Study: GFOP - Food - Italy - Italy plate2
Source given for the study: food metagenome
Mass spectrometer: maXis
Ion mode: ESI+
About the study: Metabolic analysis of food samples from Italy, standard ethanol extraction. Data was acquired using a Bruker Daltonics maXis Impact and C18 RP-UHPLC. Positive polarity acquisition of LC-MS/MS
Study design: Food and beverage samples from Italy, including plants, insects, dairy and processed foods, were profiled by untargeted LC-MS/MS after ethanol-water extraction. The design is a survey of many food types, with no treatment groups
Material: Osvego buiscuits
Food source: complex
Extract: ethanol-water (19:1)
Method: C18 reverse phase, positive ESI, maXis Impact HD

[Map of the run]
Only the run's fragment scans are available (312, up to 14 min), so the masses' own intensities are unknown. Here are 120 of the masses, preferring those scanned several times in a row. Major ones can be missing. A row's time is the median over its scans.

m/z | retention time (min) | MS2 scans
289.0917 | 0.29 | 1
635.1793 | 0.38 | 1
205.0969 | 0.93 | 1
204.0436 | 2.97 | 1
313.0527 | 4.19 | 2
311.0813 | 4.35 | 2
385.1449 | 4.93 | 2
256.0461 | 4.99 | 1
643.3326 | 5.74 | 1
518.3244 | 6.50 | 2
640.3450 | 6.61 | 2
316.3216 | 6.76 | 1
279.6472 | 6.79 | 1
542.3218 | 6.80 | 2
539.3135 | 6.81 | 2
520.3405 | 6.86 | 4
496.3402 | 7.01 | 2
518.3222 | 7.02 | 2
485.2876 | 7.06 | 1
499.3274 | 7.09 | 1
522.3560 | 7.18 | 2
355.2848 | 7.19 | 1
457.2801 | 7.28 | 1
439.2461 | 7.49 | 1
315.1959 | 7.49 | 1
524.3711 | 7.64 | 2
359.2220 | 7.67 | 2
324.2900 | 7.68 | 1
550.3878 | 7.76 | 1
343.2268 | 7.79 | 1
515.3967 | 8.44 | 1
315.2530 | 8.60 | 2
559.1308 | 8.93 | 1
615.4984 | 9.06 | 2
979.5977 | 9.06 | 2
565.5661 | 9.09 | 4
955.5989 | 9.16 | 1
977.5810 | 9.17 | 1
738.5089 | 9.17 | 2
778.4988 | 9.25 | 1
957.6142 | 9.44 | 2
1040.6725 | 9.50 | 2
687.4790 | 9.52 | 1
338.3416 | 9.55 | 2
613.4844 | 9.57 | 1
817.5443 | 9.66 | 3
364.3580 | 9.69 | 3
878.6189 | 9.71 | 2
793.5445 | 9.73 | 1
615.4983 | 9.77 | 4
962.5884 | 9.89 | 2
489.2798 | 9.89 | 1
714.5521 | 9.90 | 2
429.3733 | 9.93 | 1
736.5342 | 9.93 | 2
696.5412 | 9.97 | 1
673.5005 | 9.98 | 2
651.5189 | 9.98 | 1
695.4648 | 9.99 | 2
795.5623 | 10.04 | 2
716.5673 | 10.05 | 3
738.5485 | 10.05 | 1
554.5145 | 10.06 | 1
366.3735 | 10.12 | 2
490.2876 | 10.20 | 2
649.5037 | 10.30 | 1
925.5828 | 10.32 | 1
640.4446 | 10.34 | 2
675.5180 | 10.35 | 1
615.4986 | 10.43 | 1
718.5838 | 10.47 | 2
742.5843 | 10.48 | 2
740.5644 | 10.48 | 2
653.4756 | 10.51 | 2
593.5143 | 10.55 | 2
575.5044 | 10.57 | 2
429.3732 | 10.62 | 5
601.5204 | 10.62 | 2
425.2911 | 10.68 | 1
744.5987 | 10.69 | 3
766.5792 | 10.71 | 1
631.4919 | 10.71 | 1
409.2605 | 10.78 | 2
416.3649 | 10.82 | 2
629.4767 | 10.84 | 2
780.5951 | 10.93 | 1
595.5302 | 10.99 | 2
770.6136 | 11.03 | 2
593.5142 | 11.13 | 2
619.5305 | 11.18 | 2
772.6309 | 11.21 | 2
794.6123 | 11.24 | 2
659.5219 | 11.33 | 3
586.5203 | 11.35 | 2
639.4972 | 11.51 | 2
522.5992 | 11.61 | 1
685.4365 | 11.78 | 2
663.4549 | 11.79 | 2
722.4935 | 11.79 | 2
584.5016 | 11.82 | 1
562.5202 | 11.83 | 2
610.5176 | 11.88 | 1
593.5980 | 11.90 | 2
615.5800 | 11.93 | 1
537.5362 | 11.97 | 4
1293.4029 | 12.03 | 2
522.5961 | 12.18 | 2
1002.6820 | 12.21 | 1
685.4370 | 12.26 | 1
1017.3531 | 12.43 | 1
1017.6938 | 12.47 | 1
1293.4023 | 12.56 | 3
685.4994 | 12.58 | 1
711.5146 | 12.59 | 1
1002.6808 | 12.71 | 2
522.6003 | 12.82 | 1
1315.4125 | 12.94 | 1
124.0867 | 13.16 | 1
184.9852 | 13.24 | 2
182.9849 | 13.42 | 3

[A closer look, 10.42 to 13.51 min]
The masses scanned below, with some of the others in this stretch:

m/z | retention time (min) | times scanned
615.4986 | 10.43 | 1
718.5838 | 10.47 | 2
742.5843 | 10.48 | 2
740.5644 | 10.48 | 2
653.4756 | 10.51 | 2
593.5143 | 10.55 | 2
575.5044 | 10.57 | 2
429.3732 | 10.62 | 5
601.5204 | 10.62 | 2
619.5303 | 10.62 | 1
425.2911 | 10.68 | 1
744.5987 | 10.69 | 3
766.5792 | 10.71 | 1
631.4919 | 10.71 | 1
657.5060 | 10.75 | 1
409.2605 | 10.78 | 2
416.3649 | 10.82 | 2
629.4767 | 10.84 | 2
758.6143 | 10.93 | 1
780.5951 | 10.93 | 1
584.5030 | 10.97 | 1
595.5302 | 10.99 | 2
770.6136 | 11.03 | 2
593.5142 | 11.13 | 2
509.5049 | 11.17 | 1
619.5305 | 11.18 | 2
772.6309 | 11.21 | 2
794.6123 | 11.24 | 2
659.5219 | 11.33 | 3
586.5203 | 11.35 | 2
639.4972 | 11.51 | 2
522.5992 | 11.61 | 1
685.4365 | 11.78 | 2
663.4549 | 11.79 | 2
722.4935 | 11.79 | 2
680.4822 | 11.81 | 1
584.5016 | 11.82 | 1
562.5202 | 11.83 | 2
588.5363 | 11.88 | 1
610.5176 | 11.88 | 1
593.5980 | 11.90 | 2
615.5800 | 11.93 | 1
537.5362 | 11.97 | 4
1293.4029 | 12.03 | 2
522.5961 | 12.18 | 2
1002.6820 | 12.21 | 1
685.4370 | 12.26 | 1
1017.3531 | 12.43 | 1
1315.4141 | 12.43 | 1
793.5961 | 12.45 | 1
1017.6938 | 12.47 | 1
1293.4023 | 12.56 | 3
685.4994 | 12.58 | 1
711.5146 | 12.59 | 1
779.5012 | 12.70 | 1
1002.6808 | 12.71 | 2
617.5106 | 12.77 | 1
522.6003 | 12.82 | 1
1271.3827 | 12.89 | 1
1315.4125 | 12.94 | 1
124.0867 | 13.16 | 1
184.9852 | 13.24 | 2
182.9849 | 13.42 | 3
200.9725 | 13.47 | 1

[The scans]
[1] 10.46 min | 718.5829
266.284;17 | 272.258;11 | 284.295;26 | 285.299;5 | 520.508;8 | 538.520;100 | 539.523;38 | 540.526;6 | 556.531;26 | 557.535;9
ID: Likely the lipid HexCer 34:0;O3 (C40H79NO9, [M+H]+). Confidence 0.77.
Peaks: 556.531 = C34H70NO4+; 538.520 = C34H68NO3+; 520.508 = C34H66NO2+; 284.295 = C18H38NO+; 272.258 = C16H34NO2+; 266.284 = C18H36N+

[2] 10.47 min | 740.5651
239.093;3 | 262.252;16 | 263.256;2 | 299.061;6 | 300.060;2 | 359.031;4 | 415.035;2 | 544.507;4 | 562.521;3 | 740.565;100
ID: Comes out with scan 1, and the two masses fit one molecule, C40H79NO9, as [M+H]+ there and [M+Na]+ here. Likely the lipid HexCer 34:0;O3 (C40H79NO9, [M+Na]+). This ion alone may not settle the call. Confidence 0.72.
Peaks: 740.565 = precursor; 544.507 = C34H67NNaO2+; 262.252 = C18H32N+

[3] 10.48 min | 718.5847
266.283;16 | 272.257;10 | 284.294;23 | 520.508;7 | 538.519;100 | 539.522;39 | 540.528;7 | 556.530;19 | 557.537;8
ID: Likely the lipid HexCer 34:0;O3 (C40H79NO9, [M+H]+). Confidence 0.77.
Peaks: 556.530 = C34H70NO4+; 538.519 = C34H68NO3+; 520.508 = C34H66NO2+; 284.294 = C18H38NO+; 266.283 = C18H36N+

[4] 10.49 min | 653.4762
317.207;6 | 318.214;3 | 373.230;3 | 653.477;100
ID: Tentative composition C39H66NaO6+.
Peaks: 653.477 = precursor; 317.207 = C18H30NaO3+

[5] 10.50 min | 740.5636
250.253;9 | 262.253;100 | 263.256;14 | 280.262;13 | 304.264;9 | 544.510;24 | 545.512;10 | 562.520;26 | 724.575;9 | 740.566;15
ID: Comes out with scan 1, and the two masses fit one molecule, C40H79NO9, as [M+H]+ there and [M+Na]+ here. Tentatively the lipid HexCer 34:0;O3 (C40H79NO9, [M+Na]+). This ion alone may not settle the call. Confidence 0.66.
Peaks: 740.566 = precursor; 562.520 = C36H68NO3+; 304.264 = C20H34NO+; 262.253 = C18H32N+; 250.253 = C17H32N+

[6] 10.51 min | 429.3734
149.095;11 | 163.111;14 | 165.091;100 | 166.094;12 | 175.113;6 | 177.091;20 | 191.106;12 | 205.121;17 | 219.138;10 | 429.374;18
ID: C29H49O2+; most likely C29H48O2 as [M+H]+. No structure assigned. Confidence 0.72. Likely class: Prenol lipids.
Peaks: 429.374 = precursor; 219.138 = C14H19O2+; 191.106 = C12H15O2+; 177.091 = C11H13O2+; 165.091 = C10H13O2+; 163.111 = C11H15O+; 149.095 = C10H13O+

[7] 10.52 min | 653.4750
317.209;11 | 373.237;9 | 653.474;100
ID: Tentative composition C39H66NaO6+.
Peaks: 653.474 = precursor; 373.237 = C23H33O4+; 317.209 = C18H30NaO3+

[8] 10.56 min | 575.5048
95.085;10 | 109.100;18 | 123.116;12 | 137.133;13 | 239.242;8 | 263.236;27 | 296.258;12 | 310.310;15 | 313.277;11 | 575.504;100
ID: Tentative composition C37H67O4+.

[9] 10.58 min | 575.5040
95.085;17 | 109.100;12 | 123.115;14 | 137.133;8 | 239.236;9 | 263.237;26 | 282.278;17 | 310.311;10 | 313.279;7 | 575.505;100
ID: Tentative composition C37H67O4+.

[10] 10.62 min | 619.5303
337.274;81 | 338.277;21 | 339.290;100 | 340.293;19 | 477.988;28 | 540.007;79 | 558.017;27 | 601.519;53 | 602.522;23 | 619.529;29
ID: C39H71O5+; most likely C39H70O5 as [M+H]+. No structure assigned. Confidence 0.83.
Peaks: 619.529 = precursor; 601.519 = C39H69O4+ (H2O lost); 339.290 = C21H39O3+; 337.274 = C21H37O3+

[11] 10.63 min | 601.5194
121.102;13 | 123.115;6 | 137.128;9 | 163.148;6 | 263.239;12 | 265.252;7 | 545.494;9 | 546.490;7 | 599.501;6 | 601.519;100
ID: Elutes with scan 10, and together they fit one molecule, C39H70O5, as [M+H]+ there and [M+H-H2O]+ here. So this ion is probably C39H69O4+.

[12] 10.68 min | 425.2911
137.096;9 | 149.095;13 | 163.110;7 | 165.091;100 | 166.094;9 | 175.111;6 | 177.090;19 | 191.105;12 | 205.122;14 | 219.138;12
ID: Small ions: 137.096 C9H13O+. Candidate ion formulas, none certain: C25H37N4O2+, score 0.31.

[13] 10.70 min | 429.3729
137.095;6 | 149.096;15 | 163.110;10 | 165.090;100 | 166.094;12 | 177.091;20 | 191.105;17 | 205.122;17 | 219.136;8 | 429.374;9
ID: C29H49O2+; most likely C29H48O2 as [M+H]+. No structure assigned. Confidence 0.73. Likely class: Prenol lipids.
Peaks: 429.374 = precursor; 205.122 = C13H17O2+; 177.091 = C11H13O2+; 165.090 = C10H13O2+; 149.096 = C10H13O+

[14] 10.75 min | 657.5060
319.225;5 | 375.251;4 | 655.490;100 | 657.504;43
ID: The ion is C39H70NaO6+.

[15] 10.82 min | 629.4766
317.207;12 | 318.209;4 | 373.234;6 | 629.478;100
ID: Tentative composition C37H66NaO6+.
Peaks: 629.478 = precursor; 373.234 = C21H34NaO4+; 317.207 = C18H30NaO3+

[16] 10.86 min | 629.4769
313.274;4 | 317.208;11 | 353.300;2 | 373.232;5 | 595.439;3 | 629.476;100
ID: Tentative composition C37H66NaO6+.
Peaks: 629.476 = precursor; 317.208 = C18H30NaO3+; 313.274 = C19H37O3+

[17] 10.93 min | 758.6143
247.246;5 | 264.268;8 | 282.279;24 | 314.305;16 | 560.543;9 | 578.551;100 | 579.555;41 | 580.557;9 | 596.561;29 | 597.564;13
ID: Tentatively the lipid HexCer 37:1;O3 (C43H83NO9, [M+H]+). Confidence 0.64.
Peaks: 596.561 = C37H74NO4+; 578.551 = C37H72NO3+; 314.305 = C19H40NO2+; 282.279 = C18H36NO+; 264.268 = C18H34N+

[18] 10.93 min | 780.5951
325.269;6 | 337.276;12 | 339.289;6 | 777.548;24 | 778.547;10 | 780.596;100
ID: Comes out with scan 17, and the two masses fit one molecule, C43H83NO9, as [M+H]+ there and [M+Na]+ here. That would make the ion C43H83NNaO9+.

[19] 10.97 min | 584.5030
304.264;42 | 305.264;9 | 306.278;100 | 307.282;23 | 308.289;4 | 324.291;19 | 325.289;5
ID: C38H66NO3+; most likely C38H65NO3 as [M+H]+. No structure assigned. Confidence 0.84. Likely class: Fatty Acyls.
Ranked candidates for C38H65NO3 [M+H]+: CCC=CCC=CCC=CCCCCCCCC(=O)NCCOC(=O)CCCCCCCC=CCC=CCCCCC (in silico), p=11%; something else, p=89%
Peaks: 325.289 = C24H37+; 306.278 = C20H36NO+; 304.264 = C20H34NO+

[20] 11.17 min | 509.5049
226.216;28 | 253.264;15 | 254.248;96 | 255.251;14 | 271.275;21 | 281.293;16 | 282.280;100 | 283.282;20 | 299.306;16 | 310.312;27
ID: The ion is C32H65N2O2+. Confidence 0.99. Likely class: Fatty Acyls.
Peaks: 299.306 = C18H39N2O+; 271.275 = C16H35N2O+; 254.248 = C16H32NO+; 253.264 = C16H33N2+; 226.216 = C14H28NO+

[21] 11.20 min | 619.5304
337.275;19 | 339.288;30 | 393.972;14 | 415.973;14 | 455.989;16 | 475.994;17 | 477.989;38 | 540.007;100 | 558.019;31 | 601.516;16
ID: Tentative composition C39H71O5+. Much of the strong signal is not assigned to this ion.

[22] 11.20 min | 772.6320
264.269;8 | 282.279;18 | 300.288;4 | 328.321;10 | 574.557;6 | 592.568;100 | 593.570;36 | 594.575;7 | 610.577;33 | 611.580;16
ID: C44H86NO9+; most likely C44H85NO9 as [M+H]+. No structure assigned. Confidence 0.99.
Peaks: 610.577 = C38H76NO4+; 592.568 = C38H74NO3+; 574.557 = C38H72NO2+; 328.321 = C20H42NO2+; 282.279 = C18H36NO+; 264.269 = C18H34N+

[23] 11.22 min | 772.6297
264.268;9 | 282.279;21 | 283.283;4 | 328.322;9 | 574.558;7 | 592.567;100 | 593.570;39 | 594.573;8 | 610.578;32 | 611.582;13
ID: C44H86NO9+; most likely C44H85NO9 as [M+H]+. No structure assigned. Confidence 0.99.
Peaks: 610.578 = C38H76NO4+; 592.567 = C38H74NO3+; 328.322 = C20H42NO2+; 282.279 = C18H36NO+; 264.268 = C18H34N+

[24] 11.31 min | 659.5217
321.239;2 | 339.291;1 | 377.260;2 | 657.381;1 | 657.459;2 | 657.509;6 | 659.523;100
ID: The ion is C39H72NaO6+. A better scan would help confirm this.

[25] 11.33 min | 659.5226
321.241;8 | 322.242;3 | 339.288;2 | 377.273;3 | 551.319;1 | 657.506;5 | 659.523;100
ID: C39H72NaO6+; most likely C39H72O6 as [M+Na]+. No structure assigned.

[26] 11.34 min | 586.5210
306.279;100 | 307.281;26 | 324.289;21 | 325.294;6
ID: C38H68NO3+; most likely C38H67NO3 as [M+H]+. No structure assigned. Confidence 0.89. Likely class: Fatty Acyls.
Ranked candidates for C38H67NO3 [M+H]+: CCCCCC=CCC=CCCCCCCCC(=O)NCCOC(=O)CCCCCCCC=CCC=CCCCCC (in silico), p=17%; CCCCCC=CCC=CCCCCCCCC(=O)N(CCO)C(=O)CCCCCCCC=CCC=CCCCCC, p=14%; something else, p=69%
Peaks: 324.289 = C20H38NO2+; 306.279 = C20H36NO+

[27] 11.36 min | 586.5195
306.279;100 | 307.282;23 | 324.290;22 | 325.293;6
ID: C38H68NO3+; most likely C38H67NO3 as [M+H]+. No structure assigned. Confidence 0.89. Likely class: Fatty Acyls.
Ranked candidates for C38H67NO3 [M+H]+: CCCCCC=CCC=CCCCCCCCC(=O)NCCOC(=O)CCCCCCCC=CCC=CCCCCC (in silico), p=17%; CCCCCC=CCC=CCCCCCCCC(=O)N(CCO)C(=O)CCCCCCCC=CCC=CCCCCC, p=14%; something else, p=69%
Peaks: 324.290 = C20H38NO2+; 306.279 = C20H36NO+

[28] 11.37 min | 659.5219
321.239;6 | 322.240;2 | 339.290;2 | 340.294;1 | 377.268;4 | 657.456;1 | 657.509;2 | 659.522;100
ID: C39H72NaO6+; most likely C39H72O6 as [M+Na]+. No structure assigned. Confidence 0.95. Likely class: Glycerolipids.
Ranked candidates for C39H72O6 [M+Na]+: CCCCCCC(O)CC=CCCCCCCCC(=O)OCCCOC(=O)CCCCCCCC=CCC(O)CCCCCC, p=11%; CCCCCCC(O)CC=CCCCCCCCC(=O)OCC(C)OC(=O)CCCCCCCC=CCC(O)CCCCCC, p=6%; something else, p=83%
Peaks: 659.522 = precursor; 377.268 = C23H37O4+; 339.290 = C21H39O3+; 321.239 = C18H34NaO3+

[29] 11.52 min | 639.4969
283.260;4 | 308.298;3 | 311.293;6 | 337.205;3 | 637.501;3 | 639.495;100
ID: Tentative composition C41H67O5+. A better scan would help confirm this.

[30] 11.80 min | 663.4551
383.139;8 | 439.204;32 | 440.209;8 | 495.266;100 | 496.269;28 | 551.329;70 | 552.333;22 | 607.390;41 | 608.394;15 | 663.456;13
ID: C42H63O4P, seen as [M+H]+. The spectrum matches Tris(2,4-di-tert-butylphenyl)phosphate, CC(C)(C)c1ccc(OP(=O)(Oc2ccc(C(C)(C)C)cc2C(C)(C)C)Oc2ccc(C(C)(C)C)cc2C(C)(C)C)c(C(C)(C)C)c1 (MSI level 2).
Peaks: 663.456 = precursor; 607.390 = C38H56O4P+ (C4H8 lost); 551.329 = C34H48O4P+; 495.266 = C30H40O4P+; 439.204 = C26H32O4P+

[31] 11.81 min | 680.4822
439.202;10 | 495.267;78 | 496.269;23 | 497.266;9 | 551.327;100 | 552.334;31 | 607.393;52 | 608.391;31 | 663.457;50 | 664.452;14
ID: Elutes with scan 30, and together they fit one molecule, C42H63O4P, as [M+H]+ there and [M+NH4]+ here. [M+NH4]+ of C42H63O4P, probably Tris(2,4-di-tert-butylphenyl)phosphate, CC(C)(C)c1ccc(OP(=O)(Oc2ccc(C(C)(C)C)cc2C(C)(C)C)Oc2ccc(C(C)(C)C)cc2C(C)(C)C)c(C(C)(C)C)c1. Confidence 0.80.
Ranked candidates for C42H63O4P [M+NH4]+: Tris(2,4-di-tert-butylphenyl)phosphate, CC(C)(C)c1ccc(OP(=O)(Oc2ccc(C(C)(C)C)cc2C(C)(C)C)Oc2ccc(C(C)(C)C)cc2C(C)(C)C)c(C(C)(C)C)c1, p=80%; something else, p=20%
Peaks: 552.334 = C34H49O4P+•; 551.327 = C34H48O4P+; 495.267 = C30H40O4P+; 439.202 = C26H32O4P+

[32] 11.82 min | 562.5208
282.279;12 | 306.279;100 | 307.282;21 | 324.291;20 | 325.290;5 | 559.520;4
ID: C36H68NO3+; most likely C36H67NO3 as [M+H]+. No structure assigned. Confidence 0.73.
Ranked candidates for C36H67NO3 [M+H]+: CCCCCC=CCC=CCCCCCCCC(=O)NCCOC(=O)CCCCCCCCCCCCCCC (in silico), p=15%; 2-(hexadecanoylamino)ethyl (9Z,12Z)-octadeca-9,12-dienoate, CCCCCC=CCC=CCCCCCCCC(=O)OCCNC(=O)CCCCCCCCCCCCCCC, p=3%; something else, p=82%
Peaks: 306.279 = C20H36NO+; 282.279 = C18H36NO+

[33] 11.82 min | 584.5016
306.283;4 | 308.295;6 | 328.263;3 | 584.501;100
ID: Elutes with scan 32, and the two masses fit one molecule, C36H67NO3, as [M+H]+ there and [M+Na]+ here. That would make the ion C36H67NNaO3+.

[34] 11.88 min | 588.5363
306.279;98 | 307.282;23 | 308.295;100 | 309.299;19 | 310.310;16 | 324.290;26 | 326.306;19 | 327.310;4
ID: C38H70NO3+; most likely C38H69NO3 as [M+H]+. No structure assigned. Confidence 0.84.
Ranked candidates for C38H69NO3 [M+H]+: CCCCCC=CCC=CCCCCCCCC(=O)NCCOC(=O)CCCCCCCC=CCCCCCCCC (in silico), p=14%; something else, p=86%
Peaks: 326.306 = C20H40NO2+; 324.290 = C20H38NO2+; 310.310 = C20H40NO+; 308.295 = C20H38NO+; 306.279 = C20H36NO+

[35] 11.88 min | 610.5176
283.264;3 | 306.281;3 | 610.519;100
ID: Appears at about the same time as scan 34, and together they fit one molecule, C38H69NO3, as [M+H]+ there and [M+Na]+ here. So this ion is probably C38H69NNaO3+.
Peaks: 610.519 = precursor; 283.264 = C18H35O2+

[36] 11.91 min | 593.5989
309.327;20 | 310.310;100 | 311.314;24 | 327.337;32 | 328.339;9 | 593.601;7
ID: Likely CCCCCCCCCCCCCCCCCC(=O)NCCNC(=O)CCCCCCCCCCCCCCCCC or a close isomer (C38H76N2O2, [M+H]+). Confidence 0.75. Likely class: Fatty Acyls.
Peaks: 593.601 = precursor; 327.337 = C20H43N2O+; 310.310 = C20H40NO+; 309.327 = C20H41N2+

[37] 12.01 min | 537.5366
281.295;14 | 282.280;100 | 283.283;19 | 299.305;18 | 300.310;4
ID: Tentatively N-[2-(hexadecanoylamino)ethyl]hexadecanamide, CCCCCCCCCCCCCCCC(=O)NCCNC(=O)CCCCCCCCCCCCCCC or a related isomer (C34H68N2O2, [M+H]+). Confidence 0.68. Likely class: Fatty Acyls.
Peaks: 299.305 = C18H39N2O+; 282.280 = C18H36NO+; 281.295 = C18H37N2+

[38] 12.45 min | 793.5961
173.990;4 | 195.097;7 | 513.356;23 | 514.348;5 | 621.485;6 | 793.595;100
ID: C48H82NaO7+; most likely C48H82O7 as [M+Na]+. No structure assigned. A better scan would help confirm this. Confidence 0.75.

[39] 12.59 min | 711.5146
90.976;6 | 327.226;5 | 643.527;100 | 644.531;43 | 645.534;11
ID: Candidate ion formulas, none certain: C41H76O5PS+, score 0.10.

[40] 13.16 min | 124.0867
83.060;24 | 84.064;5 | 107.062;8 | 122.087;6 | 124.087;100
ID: The ion is C6H10N3+. A better scan would help confirm this. Confidence 0.98.
Peaks: 124.087 = precursor; 83.060 = C4H7N2+ (C2H3N lost)

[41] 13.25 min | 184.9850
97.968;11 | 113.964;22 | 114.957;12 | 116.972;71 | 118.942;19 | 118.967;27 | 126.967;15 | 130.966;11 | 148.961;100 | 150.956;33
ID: Likely inorganic or metal-containing ion. Confidence 0.80.

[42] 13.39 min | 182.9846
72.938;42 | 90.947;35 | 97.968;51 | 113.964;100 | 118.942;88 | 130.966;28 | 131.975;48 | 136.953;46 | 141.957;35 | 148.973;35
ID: Likely inorganic or metal-containing ion. Confidence 0.80.

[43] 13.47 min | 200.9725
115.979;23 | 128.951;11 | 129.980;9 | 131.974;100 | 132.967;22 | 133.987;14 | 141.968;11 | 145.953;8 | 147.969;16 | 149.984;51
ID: Likely inorganic or metal-containing ion. Confidence 0.80.

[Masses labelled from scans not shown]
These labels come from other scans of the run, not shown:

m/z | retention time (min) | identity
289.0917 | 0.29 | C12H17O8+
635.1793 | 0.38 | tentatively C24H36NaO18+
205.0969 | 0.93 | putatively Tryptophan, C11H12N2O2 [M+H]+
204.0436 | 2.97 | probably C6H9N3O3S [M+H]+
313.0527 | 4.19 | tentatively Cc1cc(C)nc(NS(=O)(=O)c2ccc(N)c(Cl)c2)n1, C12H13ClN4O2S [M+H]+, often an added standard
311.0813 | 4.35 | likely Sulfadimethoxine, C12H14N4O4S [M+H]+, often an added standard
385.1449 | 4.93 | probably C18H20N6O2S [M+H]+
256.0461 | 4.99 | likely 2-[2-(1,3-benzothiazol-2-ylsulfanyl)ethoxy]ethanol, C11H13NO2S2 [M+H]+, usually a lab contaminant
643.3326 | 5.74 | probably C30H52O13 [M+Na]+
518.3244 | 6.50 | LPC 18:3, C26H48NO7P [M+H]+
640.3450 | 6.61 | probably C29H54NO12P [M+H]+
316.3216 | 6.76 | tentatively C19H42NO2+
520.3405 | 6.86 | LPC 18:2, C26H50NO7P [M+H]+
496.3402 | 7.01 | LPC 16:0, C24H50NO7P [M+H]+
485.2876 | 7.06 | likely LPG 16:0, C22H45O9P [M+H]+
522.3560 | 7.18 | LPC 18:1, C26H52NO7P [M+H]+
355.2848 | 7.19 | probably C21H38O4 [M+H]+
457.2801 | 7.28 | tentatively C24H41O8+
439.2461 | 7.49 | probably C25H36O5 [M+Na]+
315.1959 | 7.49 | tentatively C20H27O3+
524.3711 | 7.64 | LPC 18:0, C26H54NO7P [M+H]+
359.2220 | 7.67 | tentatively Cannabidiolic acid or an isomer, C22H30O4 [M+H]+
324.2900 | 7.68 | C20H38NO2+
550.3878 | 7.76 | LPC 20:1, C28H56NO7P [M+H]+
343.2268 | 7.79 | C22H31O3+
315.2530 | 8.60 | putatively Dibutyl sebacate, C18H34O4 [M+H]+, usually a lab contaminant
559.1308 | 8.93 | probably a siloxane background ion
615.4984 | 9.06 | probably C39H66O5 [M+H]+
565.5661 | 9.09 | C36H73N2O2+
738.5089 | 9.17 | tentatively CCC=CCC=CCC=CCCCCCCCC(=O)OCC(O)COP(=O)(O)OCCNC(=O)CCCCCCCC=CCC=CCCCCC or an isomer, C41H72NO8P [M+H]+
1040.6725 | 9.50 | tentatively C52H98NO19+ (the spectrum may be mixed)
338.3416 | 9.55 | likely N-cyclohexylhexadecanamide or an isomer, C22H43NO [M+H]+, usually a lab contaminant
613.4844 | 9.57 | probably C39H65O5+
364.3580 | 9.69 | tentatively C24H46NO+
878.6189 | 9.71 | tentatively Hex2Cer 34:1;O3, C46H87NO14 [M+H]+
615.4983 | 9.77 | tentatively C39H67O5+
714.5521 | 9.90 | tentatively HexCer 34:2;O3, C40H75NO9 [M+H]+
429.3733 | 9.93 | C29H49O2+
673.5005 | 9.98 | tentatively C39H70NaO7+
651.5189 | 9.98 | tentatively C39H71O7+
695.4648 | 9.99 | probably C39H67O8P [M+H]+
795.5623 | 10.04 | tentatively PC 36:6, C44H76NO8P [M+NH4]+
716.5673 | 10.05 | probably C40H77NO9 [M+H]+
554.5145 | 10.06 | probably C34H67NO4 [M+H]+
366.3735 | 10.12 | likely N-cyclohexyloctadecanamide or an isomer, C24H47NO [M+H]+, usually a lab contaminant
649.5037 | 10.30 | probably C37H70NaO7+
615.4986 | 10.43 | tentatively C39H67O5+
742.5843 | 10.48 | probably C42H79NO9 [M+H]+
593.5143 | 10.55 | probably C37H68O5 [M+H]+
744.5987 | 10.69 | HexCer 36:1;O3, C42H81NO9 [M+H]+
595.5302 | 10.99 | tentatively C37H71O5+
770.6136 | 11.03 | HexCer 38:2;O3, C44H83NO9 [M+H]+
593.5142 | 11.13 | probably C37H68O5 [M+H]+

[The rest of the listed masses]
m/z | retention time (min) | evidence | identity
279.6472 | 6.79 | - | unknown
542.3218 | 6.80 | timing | probably [M+Na]+ of the molecule that gives 520.3405 (LPC 18:2)
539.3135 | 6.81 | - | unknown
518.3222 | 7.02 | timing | probably [M+Na]+ of the molecule that gives 496.3402 (LPC 16:0)
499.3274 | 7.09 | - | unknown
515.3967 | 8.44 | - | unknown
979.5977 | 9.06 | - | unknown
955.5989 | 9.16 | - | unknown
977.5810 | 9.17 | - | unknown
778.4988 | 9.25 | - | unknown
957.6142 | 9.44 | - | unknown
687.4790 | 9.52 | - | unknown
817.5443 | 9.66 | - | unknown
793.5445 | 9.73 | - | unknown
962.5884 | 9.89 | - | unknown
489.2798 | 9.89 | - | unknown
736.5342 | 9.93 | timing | probably [M+Na]+ of the molecule that gives 714.5521 (tentatively HexCer 34:2;O3)
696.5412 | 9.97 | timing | probably [M+H-H2O]+ of the molecule that gives 714.5521 (tentatively HexCer 34:2;O3)
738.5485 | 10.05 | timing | probably [M+Na]+ of the molecule that gives 716.5673 (C40H77NO9)
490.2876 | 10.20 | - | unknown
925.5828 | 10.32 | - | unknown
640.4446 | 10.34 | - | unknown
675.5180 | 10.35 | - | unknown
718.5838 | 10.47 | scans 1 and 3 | likely HexCer 34:0;O3, C40H79NO9 [M+H]+
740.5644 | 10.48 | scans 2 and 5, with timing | probably [M+Na]+ of the molecule that gives 718.5838 (likely HexCer 34:0;O3)
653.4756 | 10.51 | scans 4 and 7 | tentatively C39H66NaO6+
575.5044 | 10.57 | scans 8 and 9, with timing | probably [M+H-H2O]+ of the molecule that gives 593.5143 (C37H68O5)
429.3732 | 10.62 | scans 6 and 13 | probably C29H48O2 [M+H]+
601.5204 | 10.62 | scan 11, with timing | probably [M+H-H2O]+ of the molecule that gives 619.5303 (C39H70O5)
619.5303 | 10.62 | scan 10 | probably C39H70O5 [M+H]+
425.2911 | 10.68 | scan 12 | unknown
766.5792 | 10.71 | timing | probably [M+Na]+ of the molecule that gives 744.5987 (HexCer 36:1;O3)
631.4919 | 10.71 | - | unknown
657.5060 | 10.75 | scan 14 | probably C39H70NaO6+
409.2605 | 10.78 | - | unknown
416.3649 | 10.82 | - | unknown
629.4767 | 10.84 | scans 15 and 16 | tentatively C37H66NaO6+
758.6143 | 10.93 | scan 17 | tentatively HexCer 37:1;O3, C43H83NO9 [M+H]+
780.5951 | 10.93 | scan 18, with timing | probably [M+Na]+ of the molecule that gives 758.6143 (tentatively HexCer 37:1;O3)
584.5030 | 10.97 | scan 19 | probably C38H65NO3 [M+H]+
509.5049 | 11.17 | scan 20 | C32H65N2O2+
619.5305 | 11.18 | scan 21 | tentatively C39H71O5+ (the spectrum may be mixed)
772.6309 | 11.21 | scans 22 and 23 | probably C44H85NO9 [M+H]+
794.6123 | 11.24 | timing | probably [M+Na]+ of the molecule that gives 772.6309 (C44H85NO9)
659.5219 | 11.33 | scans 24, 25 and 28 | probably C39H72O6 [M+Na]+
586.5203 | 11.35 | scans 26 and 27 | probably C38H67NO3 [M+H]+
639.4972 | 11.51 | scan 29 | tentatively C41H67O5+
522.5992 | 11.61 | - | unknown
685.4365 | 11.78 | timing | probably [M+Na]+ of the molecule that gives 663.4549 (putatively Tris(2,4-di-tert-butylphenyl)phosphate), usually a lab contaminant
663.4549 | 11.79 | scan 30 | putatively Tris(2,4-di-tert-butylphenyl)phosphate, C42H63O4P [M+H]+, usually a lab contaminant
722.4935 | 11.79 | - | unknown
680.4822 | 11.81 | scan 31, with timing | probably [M+NH4]+ of the molecule that gives 663.4549 (putatively Tris(2,4-di-tert-butylphenyl)phosphate), usually a lab contaminant
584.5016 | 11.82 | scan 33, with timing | probably [M+Na]+ of the molecule that gives 562.5202 (C36H67NO3)
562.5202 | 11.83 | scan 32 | probably C36H67NO3 [M+H]+
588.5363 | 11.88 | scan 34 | probably C38H69NO3 [M+H]+
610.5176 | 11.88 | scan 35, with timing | probably [M+Na]+ of the molecule that gives 588.5363 (C38H69NO3)
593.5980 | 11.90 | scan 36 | likely CCCCCCCCCCCCCCCCCC(=O)NCCNC(=O)CCCCCCCCCCCCCCCCC or an isomer, C38H76N2O2 [M+H]+, usually a lab contaminant
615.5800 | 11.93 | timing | probably [M+Na]+ of the molecule that gives 593.5980 (C38H76N2O2), usually a lab contaminant
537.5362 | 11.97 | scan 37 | tentatively N-[2-(hexadecanoylamino)ethyl]hexadecanamide or an isomer, C34H68N2O2 [M+H]+, usually a lab contaminant
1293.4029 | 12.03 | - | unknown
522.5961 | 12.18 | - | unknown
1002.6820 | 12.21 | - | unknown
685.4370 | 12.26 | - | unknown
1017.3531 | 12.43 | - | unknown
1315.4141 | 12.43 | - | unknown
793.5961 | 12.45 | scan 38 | probably C48H82O7 [M+Na]+
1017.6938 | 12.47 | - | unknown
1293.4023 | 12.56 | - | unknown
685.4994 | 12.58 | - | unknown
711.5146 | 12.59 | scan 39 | unknown
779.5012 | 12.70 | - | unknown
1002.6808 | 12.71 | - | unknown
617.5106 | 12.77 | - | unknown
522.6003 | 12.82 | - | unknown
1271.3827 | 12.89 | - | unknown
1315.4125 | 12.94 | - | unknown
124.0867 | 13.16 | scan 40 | probably C6H10N3+
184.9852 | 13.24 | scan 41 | probably an inorganic or metal-containing ion
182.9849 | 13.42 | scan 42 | probably an inorganic or metal-containing ion
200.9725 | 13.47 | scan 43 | probably an inorganic or metal-containing ion

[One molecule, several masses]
- At 6.86 min, 2 masses probably come from one molecule, LPC 18:2 (C26H50NO7P): 520.3405 [M+H]+ and 542.3218 [M+Na]+.
- At 7.01 min, 2 masses probably come from one molecule, LPC 16:0 (C24H50NO7P): 496.3402 [M+H]+ and 518.3222 [M+Na]+.
- At 9.90 min, 3 masses probably come from one molecule, tentatively HexCer 34:2;O3 (C40H75NO9): 714.5521 [M+H]+, 736.5342 [M+Na]+ and 696.5412 [M+H-H2O]+.
- At 10.05 min, 2 masses probably come from one molecule, C40H77NO9: 716.5673 [M+H]+ and 738.5485 [M+Na]+.
- At 10.47 min, 2 masses probably come from one molecule, likely HexCer 34:0;O3 (C40H79NO9): 718.5838 [M+H]+ and 740.5644 [M+Na]+.
- At 10.55 min, 2 masses probably come from one molecule, C37H68O5: 593.5143 [M+H]+ and 575.5044 [M+H-H2O]+.
- At 10.62 min, 2 masses probably come from one molecule, C39H70O5: 619.5303 [M+H]+ and 601.5204 [M+H-H2O]+.
- At 10.69 min, 2 masses probably come from one molecule, HexCer 36:1;O3 (C42H81NO9): 744.5987 [M+H]+ and 766.5792 [M+Na]+.
- At 10.93 min, 2 masses probably come from one molecule, tentatively HexCer 37:1;O3 (C43H83NO9): 758.6143 [M+H]+ and 780.5951 [M+Na]+.
- At 11.21 min, 2 masses probably come from one molecule, C44H85NO9: 772.6309 [M+H]+ and 794.6123 [M+Na]+.
- At 11.79 min, 3 masses probably come from one molecule, putatively Tris(2,4-di-tert-butylphenyl)phosphate (C42H63O4P), usually a lab contaminant: 663.4549 [M+H]+, 685.4365 [M+Na]+ and 680.4822 [M+NH4]+.
- At 11.83 min, 2 masses probably come from one molecule, C36H67NO3: 562.5202 [M+H]+ and 584.5016 [M+Na]+.
- At 11.88 min, 2 masses probably come from one molecule, C38H69NO3: 588.5363 [M+H]+ and 610.5176 [M+Na]+.
- At 11.90 min, 2 masses probably come from one molecule, likely CCCCCCCCCCCCCCCCCC(=O)NCCNC(=O)CCCCCCCCCCCCCCCCC or an isomer (C38H76N2O2), usually a lab contaminant: 593.5980 [M+H]+ and 615.5800 [M+Na]+.